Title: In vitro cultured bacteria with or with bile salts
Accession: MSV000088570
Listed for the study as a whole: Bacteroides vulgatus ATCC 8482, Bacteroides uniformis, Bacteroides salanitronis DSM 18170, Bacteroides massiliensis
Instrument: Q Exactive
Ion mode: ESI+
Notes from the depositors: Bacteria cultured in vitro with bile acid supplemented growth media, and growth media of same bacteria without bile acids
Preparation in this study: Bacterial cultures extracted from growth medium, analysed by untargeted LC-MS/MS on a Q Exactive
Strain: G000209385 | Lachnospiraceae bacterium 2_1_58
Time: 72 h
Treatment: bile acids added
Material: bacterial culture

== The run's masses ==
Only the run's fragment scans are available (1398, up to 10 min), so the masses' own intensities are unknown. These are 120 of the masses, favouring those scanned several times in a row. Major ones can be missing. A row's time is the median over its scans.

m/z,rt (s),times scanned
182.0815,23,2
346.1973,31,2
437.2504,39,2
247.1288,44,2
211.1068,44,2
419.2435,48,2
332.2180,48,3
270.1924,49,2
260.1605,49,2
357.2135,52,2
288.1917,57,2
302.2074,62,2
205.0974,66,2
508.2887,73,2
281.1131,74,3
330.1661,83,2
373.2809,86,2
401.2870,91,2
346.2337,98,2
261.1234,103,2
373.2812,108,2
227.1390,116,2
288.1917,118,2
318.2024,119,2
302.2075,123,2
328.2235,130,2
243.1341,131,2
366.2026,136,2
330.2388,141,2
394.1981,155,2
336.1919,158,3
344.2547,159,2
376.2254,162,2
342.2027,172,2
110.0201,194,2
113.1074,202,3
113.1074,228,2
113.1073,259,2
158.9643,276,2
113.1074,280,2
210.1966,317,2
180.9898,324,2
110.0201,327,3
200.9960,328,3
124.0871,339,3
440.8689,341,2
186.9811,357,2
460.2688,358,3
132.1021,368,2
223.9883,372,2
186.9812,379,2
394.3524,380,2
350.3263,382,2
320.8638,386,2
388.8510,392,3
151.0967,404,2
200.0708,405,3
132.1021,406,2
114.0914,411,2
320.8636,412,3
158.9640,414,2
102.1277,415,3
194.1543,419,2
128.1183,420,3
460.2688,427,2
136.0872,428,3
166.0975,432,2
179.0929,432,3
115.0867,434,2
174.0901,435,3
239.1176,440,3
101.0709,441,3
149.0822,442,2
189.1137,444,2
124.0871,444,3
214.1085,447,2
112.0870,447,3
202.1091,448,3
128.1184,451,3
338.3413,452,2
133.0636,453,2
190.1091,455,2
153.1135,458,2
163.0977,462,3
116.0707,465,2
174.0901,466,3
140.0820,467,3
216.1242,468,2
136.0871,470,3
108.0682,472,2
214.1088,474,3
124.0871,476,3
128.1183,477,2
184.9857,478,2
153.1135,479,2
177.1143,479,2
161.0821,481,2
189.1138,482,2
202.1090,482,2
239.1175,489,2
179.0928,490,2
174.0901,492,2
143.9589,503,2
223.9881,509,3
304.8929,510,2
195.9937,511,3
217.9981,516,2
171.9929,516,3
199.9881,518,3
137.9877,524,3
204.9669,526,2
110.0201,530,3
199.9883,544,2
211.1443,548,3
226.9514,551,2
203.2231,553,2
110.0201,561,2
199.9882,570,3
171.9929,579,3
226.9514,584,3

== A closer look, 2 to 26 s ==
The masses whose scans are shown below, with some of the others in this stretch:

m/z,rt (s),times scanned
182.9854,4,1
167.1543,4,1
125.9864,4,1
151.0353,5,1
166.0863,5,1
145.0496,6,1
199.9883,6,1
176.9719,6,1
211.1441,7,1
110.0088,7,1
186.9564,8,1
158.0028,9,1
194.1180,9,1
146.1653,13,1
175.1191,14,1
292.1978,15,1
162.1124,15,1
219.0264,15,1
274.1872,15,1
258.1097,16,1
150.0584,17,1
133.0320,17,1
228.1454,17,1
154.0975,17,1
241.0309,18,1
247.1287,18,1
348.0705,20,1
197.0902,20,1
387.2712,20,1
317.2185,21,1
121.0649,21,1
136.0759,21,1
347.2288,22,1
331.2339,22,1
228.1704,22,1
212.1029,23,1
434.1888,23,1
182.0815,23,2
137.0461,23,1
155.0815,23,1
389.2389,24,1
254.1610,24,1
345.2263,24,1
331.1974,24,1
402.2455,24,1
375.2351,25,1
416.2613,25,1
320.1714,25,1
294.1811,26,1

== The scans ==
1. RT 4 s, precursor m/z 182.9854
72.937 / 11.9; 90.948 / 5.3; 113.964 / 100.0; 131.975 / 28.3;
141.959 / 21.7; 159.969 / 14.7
Likely inorganic or metal-containing ion. Estimated probability 0.80.

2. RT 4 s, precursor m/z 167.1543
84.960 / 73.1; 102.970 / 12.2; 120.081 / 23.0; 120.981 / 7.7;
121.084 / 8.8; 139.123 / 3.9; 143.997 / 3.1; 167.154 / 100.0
Tentative composition C10H19N2+. Possibly formed in the source. Much of the strong signal is not assigned to this ion.

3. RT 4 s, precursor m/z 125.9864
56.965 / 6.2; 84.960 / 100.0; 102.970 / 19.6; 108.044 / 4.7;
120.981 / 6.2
Likely calcium adduct ion: CaC3H4NO2+. Estimated probability 0.65.

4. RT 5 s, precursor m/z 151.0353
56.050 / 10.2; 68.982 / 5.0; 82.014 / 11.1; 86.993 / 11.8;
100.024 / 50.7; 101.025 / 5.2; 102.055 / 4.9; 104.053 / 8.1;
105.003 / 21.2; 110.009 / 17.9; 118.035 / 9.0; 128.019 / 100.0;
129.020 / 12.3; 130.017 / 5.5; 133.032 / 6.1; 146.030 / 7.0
Likely magnesium adduct ion: MgC5H7N2O2+. Estimated probability 0.79.

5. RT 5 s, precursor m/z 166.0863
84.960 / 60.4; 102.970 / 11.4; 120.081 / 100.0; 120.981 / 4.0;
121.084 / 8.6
[M+H]+ of C9H11NO2; best candidate, uncertain: Phenylalanine, NC(Cc1ccccc1)C(=O)O. Estimated probability 0.50.
Peak assignments:
- 120.081 C8H10N+
Ranked candidates for C9H11NO2 [M+H]+:
- 50% Phenylalanine, NC(Cc1ccccc1)C(=O)O
- 50% other

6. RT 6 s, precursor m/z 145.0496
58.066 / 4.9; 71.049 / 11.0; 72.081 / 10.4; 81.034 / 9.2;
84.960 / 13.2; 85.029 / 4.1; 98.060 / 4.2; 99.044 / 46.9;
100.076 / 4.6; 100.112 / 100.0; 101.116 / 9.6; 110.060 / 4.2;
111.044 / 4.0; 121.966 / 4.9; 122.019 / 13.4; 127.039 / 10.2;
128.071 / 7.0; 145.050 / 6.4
The ion is C6H9O4+. Much of the strong signal is not assigned to this ion.

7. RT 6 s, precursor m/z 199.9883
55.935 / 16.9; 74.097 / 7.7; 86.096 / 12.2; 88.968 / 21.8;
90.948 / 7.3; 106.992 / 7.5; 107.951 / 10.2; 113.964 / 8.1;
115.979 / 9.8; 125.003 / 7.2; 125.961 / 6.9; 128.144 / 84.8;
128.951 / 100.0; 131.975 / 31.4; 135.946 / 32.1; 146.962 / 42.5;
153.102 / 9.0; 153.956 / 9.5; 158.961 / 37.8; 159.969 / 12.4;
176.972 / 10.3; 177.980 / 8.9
Likely inorganic or metal-containing ion. Estimated probability 0.80.

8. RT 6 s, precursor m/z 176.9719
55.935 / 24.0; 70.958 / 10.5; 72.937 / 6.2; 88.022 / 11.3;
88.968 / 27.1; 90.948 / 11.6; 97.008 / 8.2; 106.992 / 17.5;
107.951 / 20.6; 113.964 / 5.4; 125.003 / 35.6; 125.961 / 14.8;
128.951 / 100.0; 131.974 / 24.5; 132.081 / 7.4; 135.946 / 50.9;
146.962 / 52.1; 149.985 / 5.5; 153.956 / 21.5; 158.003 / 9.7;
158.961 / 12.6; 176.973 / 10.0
Likely inorganic or metal-containing ion. Estimated probability 0.80.

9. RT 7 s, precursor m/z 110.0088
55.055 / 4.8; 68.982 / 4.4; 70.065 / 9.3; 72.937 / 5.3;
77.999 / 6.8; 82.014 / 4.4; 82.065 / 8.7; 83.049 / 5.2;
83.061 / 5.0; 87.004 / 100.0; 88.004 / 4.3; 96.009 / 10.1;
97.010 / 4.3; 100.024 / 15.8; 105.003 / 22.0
Likely magnesium adduct ion: MgC3H4NO2+. Estimated probability 0.94.

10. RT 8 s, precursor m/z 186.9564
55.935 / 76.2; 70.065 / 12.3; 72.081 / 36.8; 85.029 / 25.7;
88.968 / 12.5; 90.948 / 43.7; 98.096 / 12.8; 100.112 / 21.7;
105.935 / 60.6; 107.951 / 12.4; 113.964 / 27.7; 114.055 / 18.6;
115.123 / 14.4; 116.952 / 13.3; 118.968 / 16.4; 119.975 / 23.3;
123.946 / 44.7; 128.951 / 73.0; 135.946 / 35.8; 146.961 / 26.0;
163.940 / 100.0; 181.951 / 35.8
Likely inorganic or metal-containing ion. Estimated probability 0.80.

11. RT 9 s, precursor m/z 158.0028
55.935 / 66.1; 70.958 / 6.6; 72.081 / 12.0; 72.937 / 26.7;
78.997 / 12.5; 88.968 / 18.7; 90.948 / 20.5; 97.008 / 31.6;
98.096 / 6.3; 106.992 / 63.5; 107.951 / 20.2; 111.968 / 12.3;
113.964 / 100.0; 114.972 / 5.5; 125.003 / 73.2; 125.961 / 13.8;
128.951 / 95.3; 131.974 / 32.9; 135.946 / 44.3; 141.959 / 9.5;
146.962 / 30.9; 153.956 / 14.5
Likely inorganic or metal-containing ion. Estimated probability 0.80.

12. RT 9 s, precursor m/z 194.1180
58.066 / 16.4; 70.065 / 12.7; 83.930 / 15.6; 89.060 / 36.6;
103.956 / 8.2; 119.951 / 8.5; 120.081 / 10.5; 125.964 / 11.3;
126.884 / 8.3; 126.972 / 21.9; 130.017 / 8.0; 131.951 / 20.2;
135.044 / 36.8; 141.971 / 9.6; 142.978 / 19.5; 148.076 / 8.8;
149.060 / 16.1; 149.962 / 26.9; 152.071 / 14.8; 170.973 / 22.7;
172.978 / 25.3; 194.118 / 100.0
Tentative composition C11H16NO2+. A better scan would help confirm this.

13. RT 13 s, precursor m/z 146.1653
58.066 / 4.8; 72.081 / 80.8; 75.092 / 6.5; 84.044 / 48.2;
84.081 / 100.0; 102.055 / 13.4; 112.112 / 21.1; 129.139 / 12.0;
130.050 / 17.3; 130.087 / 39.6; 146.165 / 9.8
The ion is C7H20N3+. Much of the strong signal is not assigned to this ion.

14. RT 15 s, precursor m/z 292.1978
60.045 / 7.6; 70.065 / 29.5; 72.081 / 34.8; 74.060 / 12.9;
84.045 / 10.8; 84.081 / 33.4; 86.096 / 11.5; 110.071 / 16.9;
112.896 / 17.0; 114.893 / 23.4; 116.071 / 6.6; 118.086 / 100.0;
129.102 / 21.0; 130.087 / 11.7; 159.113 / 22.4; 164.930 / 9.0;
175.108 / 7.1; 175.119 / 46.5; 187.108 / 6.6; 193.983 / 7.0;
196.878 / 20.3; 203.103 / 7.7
Tentative composition C11H26N5O4+. This ion alone may not settle the call. Estimated probability 0.88.
Peak assignments:
- 60.045 C2H6NO+
- 70.065 C4H8N+
- 72.081 C4H10N+
- 74.060 C3H8NO+
- 84.045 C4H6NO+
- 84.081 C5H10N+
- 86.096 C5H12N+
- 110.071 C5H8N3+
- 116.071 C5H10NO2+
- 118.086 C5H12NO2+
- 129.102 C6H13N2O+
- 130.087 C6H12NO2+
- 159.113 C7H15N2O2+
- 175.108 C7H15N2O3+
- 175.119 C6H15N4O2+
- 187.108 C8H15N2O3+
- 203.103 C8H15N2O4+

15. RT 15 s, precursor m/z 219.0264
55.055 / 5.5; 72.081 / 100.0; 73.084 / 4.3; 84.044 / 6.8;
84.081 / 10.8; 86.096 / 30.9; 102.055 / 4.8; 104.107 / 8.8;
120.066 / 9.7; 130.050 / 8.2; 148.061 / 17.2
By mass alone: 130.050 C5H8NO3+, 84.044 C4H6NO+.

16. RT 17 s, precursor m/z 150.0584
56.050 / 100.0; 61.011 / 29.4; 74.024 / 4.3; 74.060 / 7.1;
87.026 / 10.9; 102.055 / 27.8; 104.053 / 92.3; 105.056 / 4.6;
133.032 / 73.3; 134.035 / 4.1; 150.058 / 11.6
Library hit: Methionine; C5H11NO2S; [M+H]+; CSCCC(N)C(=O)O. Isomers are not excluded. Compound class: Organic acids and derivatives > Carboxylic acids and derivatives.
Peak assignments:
- 56.050 C3H6N+
- 61.011 C2H5S+
- 74.024 C2H4NO2+
- 74.060 C3H8NO+
- 87.026 C4H7S+
- 102.055 C4H8NO2+
- 104.053 C4H10NS+
- 133.032 C5H9O2S+
- 150.058 C5H12NO2S+ (precursor)

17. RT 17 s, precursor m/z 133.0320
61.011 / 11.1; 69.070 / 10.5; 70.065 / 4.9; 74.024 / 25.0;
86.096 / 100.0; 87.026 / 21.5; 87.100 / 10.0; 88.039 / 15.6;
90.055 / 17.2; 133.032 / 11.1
Appears at about the same time as scan 16, and together they fit one molecule, C5H11NO2S, as [M+H]+ there and [M+H-NH3]+ here. Without that clue: Neutral losses: CH2O2 to 87.026. By mass alone: 69.070 C5H9+.

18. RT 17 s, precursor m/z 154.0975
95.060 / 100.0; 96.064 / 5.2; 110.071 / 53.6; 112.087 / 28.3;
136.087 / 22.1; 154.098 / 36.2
Likely N-Acetylhistamine, CC(=O)NCCc1c[nH]cn1 (C7H11N3O, [M+H]+). Estimated probability 0.85.
Peak assignments:
- 95.060 C5H7N2+
- 110.071 C5H8N3+
- 112.087 C5H10N3+
- 136.087 C7H10N3+
- 154.098 C7H12N3O+ (precursor)
Ranked candidates for C7H11N3O [M+H]+:
- 85% N-Acetylhistamine, CC(=O)NCCc1c[nH]cn1
- 15% other

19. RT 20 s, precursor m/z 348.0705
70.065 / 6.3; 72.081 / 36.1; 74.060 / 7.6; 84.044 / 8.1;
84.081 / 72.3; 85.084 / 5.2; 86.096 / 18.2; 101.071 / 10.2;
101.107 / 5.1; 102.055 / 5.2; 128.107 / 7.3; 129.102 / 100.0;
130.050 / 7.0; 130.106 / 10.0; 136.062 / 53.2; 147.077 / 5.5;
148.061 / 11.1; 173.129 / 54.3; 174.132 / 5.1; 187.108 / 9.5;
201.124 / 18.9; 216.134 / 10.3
[M+H]+ of C10H14N5O7P; a weak lead is 3'-AMP, Nc1ncnc2c1ncn2C1OC(CO)C(OP(=O)(O)O)C1O or something close to it. Estimated probability 0.69.
Peak assignments:
- 70.065 C4H8N+
- 72.081 C4H10N+
- 74.060 C3H8NO+
- 84.044 C4H6NO+
- 84.081 C5H10N+
- 86.096 C5H12N+
- 101.071 C4H9N2O+
- 102.055 C4H8NO2+
- 128.107 C7H14NO+
- 129.102 C6H13N2O+
- 130.050 C5H8NO3+
- 136.062 C5H6N5+
- 147.077 C5H11N2O3+
- 148.061 C5H10NO4+
- 187.108 C8H15N2O3+

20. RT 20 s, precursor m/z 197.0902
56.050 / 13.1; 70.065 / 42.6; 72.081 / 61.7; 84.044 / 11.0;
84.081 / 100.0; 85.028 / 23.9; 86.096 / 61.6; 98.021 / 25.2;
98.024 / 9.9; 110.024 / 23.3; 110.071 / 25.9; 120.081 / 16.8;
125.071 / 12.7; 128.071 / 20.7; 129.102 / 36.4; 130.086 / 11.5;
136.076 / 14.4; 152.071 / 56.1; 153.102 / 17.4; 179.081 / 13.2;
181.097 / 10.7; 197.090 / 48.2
Tentative composition C7H14N2NaO3+. This spectrum alone may not be enough to confirm it. Estimated probability 0.59.
Peak assignments:
- 56.050 C3H6N+
- 70.065 C4H8N+
- 72.081 C4H10N+
- 84.044 C4H6NO+
- 84.081 C5H10N+
- 85.028 C4H5O2+
- 86.096 C5H12N+
- 98.021 C2H5NNaO2+
- 98.024 C4H4NO2+
- 110.024 C5H4NO2+
- 125.071 C6H9N2O+
- 128.071 C6H10NO2+
- 129.102 C6H13N2O+
- 130.086 C6H12NO2+
- 197.090 C7H14N2NaO3+ (precursor)
Ranked candidates for C7H14N2O3 [M+Na]+:
- 13% N-epsilon-Formyl-L-lysine, NC(CCCCNC=O)C(=O)O
- 87% other

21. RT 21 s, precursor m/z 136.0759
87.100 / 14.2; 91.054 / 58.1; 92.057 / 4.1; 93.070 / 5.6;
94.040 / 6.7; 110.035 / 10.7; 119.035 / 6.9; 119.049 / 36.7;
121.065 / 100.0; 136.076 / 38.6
The ion is C8H10NO+.

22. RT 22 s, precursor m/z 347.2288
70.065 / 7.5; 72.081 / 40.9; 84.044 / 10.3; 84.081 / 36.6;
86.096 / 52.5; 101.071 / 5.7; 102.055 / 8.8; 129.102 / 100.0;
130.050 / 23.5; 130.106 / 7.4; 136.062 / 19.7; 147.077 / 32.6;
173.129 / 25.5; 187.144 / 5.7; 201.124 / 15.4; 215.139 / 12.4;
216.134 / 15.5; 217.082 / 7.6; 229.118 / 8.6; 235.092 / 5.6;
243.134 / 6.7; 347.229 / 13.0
[M+H]+ of C15H30N4O5; a weak lead is Lys-Ile-Ser, CCC(C)C(NC(=O)C(N)CCCCN)C(=O)NC(CO)C(=O)O or something close to it. Estimated probability 0.51. Likely class: Polypeptides.
Peak assignments:
- 70.065 C4H8N+
- 72.081 C4H10N+
- 84.044 C4H6NO+
- 84.081 C5H10N+
- 86.096 C5H12N+
- 101.071 C4H9N2O+
- 102.055 C4H8NO2+
- 129.102 C6H13N2O+
- 130.050 C5H8NO3+
- 147.077 C5H11N2O3+
- 173.129 C8H17N2O2+
- 187.144 C9H19N2O2+
- 201.124 C9H17N2O3+
- 215.139 C10H19N2O3+
- 216.134 C9H18N3O3+
- 217.082 C8H13N2O5+
- 229.118 C10H17N2O4+
- 243.134 C11H19N2O4+
- 347.229 C15H31N4O5+ (precursor)

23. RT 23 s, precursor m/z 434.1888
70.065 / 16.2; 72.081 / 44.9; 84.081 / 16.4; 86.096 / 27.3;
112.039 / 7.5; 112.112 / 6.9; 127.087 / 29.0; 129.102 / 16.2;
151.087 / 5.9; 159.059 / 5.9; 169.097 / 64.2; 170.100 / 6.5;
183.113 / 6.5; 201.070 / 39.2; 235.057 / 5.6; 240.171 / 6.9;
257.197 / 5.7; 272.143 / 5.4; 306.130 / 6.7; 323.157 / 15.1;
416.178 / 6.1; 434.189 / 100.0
C17H32N5O4S2+; most likely C17H31N5O4S2 as [M+H]+. No structure assigned. Estimated probability 0.85. Likely class: Carboxylic acids and derivatives.
Peak assignments:
- 70.065 C4H8N+
- 72.081 C4H10N+
- 84.081 C5H10N+
- 86.096 C5H12N+
- 112.039 C5H6NO2+
- 112.112 C7H14N+
- 127.087 C6H11N2O+
- 129.102 C6H13N2O+
- 151.087 C8H11N2O+
- 159.059 C6H11N2OS+
- 169.097 C8H13N2O2+
- 183.113 C9H15N2O2+
- 240.171 C12H22N3O2+
- 257.197 C12H25N4O2+
- 272.143 C12H22N3O2S+
- 306.130 C12H24N3O2S2+
- 323.157 C12H27N4O2S2+
- 416.178 C17H30N5O3S2+
- 434.189 C17H32N5O4S2+ (precursor)

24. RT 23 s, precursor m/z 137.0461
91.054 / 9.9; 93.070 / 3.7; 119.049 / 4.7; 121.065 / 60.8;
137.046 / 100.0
The ion is C5H5N4O+.

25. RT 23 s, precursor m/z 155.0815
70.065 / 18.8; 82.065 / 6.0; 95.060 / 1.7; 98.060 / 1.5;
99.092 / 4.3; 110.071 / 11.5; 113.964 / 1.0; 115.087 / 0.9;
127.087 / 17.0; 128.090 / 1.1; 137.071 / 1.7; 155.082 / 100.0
[M+H]+ of C7H10N2O2; probably Cyclo-prolylglycine, O=C1NCC(=O)N2CCCC12 or a near isomer. Estimated probability 0.86.
Peak assignments:
- 70.065 C4H8N+
- 82.065 C5H8N+
- 95.060 C5H7N2+
- 98.060 C5H8NO+
- 99.092 C5H11N2+
- 127.087 C6H11N2O+
- 137.071 C7H9N2O+
- 155.082 C7H11N2O2+ (precursor)

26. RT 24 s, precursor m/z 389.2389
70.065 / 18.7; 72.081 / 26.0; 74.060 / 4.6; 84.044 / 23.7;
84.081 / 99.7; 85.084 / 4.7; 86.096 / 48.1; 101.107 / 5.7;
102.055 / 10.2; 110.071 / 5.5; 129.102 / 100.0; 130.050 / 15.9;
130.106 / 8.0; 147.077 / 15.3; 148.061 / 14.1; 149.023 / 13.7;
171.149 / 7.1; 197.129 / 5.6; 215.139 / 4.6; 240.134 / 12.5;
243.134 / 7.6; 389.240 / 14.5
C17H33N4O6+; most likely C17H32N4O6 as [M+H]+. No structure assigned. Estimated probability 0.98.
Peak assignments:
- 70.065 C4H8N+
- 72.081 C4H10N+
- 74.060 C3H8NO+
- 84.044 C4H6NO+
- 84.081 C5H10N+
- 86.096 C5H12N+
- 101.107 C5H13N2+
- 102.055 C4H8NO2+
- 110.071 C5H8N3+
- 129.102 C6H13N2O+
- 130.050 C5H8NO3+
- 147.077 C5H11N2O3+
- 148.061 C5H10NO4+
- 149.023 C8H5O3+
- 171.149 C9H19N2O+
- 197.129 C10H17N2O2+
- 215.139 C10H19N2O3+
- 240.134 C11H18N3O3+
- 243.134 C11H19N2O4+
- 389.240 C17H33N4O6+ (precursor)
Ranked candidates for C17H32N4O6 [M+H]+:
- 8% Lys-Glu-Ile, CCC(C)C(NC(=O)C(CCC(=O)O)NC(=O)C(N)CCCCN)C(=O)O
- 8% Lys-Glu-Leu, CC(C)CC(NC(=O)C(CCC(=O)O)NC(=O)C(N)CCCCN)C(=O)O
- 84% other

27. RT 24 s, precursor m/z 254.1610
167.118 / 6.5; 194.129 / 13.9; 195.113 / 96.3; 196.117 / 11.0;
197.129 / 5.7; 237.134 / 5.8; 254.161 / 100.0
[M+H]+ of C11H19N5O2; a weak lead is Verpacamide A, NC(N)=NCCCC1NC(=O)C2CCCN2C1=O or something close to it. Estimated probability 0.60. Likely class: Carboxylic acids and derivatives.
Peak assignments:
- 167.118 C9H15N2O+
- 194.129 C10H16N3O+
- 195.113 C10H15N2O2+
- 197.129 C10H17N2O2+
- 237.134 C11H17N4O2+
- 254.161 C11H20N5O2+ (precursor)

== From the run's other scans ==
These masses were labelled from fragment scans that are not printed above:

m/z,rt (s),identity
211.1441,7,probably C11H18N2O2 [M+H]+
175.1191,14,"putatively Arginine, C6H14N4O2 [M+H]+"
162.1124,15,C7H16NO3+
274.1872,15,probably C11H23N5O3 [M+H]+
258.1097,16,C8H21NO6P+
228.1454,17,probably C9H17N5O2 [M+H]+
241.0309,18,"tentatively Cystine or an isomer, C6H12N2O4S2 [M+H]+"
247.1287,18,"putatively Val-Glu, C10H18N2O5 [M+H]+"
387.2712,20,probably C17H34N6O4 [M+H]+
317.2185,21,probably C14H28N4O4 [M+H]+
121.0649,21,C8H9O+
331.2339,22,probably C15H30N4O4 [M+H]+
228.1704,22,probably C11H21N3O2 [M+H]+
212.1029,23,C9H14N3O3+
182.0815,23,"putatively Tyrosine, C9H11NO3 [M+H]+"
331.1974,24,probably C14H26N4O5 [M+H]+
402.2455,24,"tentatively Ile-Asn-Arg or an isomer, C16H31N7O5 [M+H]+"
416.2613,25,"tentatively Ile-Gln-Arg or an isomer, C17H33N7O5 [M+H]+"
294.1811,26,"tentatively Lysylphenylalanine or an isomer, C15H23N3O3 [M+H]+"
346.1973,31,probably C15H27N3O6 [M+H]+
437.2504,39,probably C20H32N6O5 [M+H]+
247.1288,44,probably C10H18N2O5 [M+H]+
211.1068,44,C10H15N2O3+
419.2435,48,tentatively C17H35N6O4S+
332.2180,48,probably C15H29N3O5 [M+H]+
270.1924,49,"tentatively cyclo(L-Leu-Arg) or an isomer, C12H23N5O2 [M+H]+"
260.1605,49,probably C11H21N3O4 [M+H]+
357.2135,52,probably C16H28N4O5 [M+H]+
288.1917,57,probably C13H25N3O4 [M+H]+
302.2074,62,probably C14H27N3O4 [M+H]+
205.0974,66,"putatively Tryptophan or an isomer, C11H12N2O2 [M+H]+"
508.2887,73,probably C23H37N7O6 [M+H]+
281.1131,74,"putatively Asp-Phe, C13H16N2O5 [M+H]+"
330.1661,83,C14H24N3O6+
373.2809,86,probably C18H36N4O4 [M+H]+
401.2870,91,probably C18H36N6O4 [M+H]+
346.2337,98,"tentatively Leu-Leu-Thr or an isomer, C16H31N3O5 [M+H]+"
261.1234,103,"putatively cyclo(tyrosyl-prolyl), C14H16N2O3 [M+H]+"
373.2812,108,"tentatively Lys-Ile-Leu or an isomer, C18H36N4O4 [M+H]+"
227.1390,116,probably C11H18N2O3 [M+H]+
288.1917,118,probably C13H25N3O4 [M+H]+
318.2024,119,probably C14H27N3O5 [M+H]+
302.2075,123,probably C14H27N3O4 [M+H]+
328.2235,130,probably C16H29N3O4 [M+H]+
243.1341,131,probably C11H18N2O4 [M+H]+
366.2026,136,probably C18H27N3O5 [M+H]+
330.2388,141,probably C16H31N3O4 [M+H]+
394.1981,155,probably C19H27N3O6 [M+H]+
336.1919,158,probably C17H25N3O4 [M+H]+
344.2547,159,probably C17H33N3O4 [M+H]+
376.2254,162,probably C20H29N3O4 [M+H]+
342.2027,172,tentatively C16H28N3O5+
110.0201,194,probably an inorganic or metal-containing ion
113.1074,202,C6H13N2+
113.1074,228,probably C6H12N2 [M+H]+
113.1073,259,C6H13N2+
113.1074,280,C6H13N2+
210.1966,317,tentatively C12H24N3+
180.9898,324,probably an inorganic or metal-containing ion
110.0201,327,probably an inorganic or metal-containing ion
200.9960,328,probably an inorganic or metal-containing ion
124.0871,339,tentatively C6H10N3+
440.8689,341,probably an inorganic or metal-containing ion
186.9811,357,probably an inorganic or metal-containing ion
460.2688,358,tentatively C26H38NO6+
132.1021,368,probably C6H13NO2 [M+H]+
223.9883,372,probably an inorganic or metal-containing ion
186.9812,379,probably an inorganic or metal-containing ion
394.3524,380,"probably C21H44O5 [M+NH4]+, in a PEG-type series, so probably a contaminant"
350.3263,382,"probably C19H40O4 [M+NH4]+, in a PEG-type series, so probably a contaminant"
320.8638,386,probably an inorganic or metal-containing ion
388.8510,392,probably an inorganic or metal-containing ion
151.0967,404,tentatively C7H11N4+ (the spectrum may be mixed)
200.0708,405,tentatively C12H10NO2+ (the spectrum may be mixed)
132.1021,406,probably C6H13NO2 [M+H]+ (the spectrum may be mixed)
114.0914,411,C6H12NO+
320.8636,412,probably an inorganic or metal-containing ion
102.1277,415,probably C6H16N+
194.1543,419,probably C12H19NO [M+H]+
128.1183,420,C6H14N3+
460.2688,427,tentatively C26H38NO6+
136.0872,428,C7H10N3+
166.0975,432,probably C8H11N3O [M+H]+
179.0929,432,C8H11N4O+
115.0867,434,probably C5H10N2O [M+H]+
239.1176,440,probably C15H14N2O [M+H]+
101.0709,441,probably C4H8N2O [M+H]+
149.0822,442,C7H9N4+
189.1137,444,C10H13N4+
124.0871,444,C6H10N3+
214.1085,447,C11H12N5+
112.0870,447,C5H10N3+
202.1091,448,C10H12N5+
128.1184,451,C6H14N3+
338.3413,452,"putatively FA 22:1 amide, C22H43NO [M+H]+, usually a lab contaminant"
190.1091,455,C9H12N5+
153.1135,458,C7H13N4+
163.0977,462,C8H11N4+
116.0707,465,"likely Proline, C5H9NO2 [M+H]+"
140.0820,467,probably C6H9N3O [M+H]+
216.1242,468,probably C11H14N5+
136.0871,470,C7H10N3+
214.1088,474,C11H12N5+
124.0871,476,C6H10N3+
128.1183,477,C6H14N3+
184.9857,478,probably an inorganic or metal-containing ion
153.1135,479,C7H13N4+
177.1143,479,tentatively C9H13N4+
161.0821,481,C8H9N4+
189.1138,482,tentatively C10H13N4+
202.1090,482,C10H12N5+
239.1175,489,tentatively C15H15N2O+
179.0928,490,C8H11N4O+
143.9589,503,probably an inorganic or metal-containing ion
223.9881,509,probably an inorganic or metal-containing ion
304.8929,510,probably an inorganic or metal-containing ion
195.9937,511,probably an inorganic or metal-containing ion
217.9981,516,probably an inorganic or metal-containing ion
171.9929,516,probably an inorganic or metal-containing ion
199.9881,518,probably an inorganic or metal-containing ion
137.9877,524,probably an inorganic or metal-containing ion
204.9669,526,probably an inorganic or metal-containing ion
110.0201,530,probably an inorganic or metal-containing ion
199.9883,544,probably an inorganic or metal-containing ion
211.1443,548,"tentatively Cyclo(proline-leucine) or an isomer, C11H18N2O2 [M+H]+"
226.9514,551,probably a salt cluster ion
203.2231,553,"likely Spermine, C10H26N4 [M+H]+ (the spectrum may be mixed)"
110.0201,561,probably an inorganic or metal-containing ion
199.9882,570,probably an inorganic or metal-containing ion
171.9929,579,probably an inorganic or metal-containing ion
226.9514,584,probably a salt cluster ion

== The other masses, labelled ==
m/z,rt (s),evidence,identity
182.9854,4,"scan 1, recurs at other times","probably an inorganic or metal-containing ion (perhaps background, or a peak's tail)"
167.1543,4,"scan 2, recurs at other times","tentatively C10H19N2+ (the spectrum may be mixed) (perhaps background, or a peak's tail)"
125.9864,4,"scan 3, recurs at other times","probably a calcium adduct ion (perhaps background, or a peak's tail)"
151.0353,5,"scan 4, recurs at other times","probably a magnesium adduct ion (perhaps background, or a peak's tail)"
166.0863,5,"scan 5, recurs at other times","tentatively Phenylalanine, C9H11NO2 [M+H]+ (perhaps background, or a peak's tail)"
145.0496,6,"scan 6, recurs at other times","probably C6H9O4+ (the spectrum may be mixed) (perhaps background, or a peak's tail)"
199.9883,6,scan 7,probably an inorganic or metal-containing ion
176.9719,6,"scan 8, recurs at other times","probably an inorganic or metal-containing ion (perhaps background, or a peak's tail)"
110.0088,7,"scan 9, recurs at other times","probably a magnesium adduct ion (perhaps background, or a peak's tail)"
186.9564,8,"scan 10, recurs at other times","probably an inorganic or metal-containing ion (perhaps background, or a peak's tail)"
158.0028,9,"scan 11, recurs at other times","probably an inorganic or metal-containing ion (perhaps background, or a peak's tail)"
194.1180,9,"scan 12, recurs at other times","tentatively C11H16NO2+ (perhaps background, or a peak's tail)"
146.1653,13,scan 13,probably C7H20N3+ (the spectrum may be mixed)
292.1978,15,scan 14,tentatively C11H26N5O4+
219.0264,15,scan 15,unknown
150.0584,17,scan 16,"putatively Methionine, C5H11NO2S [M+H]+"
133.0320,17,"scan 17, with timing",probably [M+H-NH3]+ of the molecule that gives 150.0584 (putatively Methionine)
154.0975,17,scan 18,"likely N-Acetylhistamine, C7H11N3O [M+H]+"
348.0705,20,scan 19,"tentatively 3'-AMP or an isomer, C10H14N5O7P [M+H]+"
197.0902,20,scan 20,tentatively C7H14N2NaO3+
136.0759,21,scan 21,probably C8H10NO+
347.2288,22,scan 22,"tentatively Lys-Ile-Ser or an isomer, C15H30N4O5 [M+H]+"
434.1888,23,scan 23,probably C17H31N5O4S2 [M+H]+
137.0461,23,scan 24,probably C5H5N4O+
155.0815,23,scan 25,"likely Cyclo-prolylglycine or an isomer, C7H10N2O2 [M+H]+"
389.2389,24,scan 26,probably C17H32N4O6 [M+H]+
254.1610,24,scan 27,"tentatively Verpacamide A or an isomer, C11H19N5O2 [M+H]+"
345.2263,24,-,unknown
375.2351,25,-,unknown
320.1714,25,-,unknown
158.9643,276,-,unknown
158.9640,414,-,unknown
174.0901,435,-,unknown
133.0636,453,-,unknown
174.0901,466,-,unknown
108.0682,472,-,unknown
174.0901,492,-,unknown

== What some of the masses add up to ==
- At 17 s, 2 masses probably come from one molecule, putatively Methionine (C5H11NO2S): 150.0584 [M+H]+ and 133.0320 [M+H-NH3]+.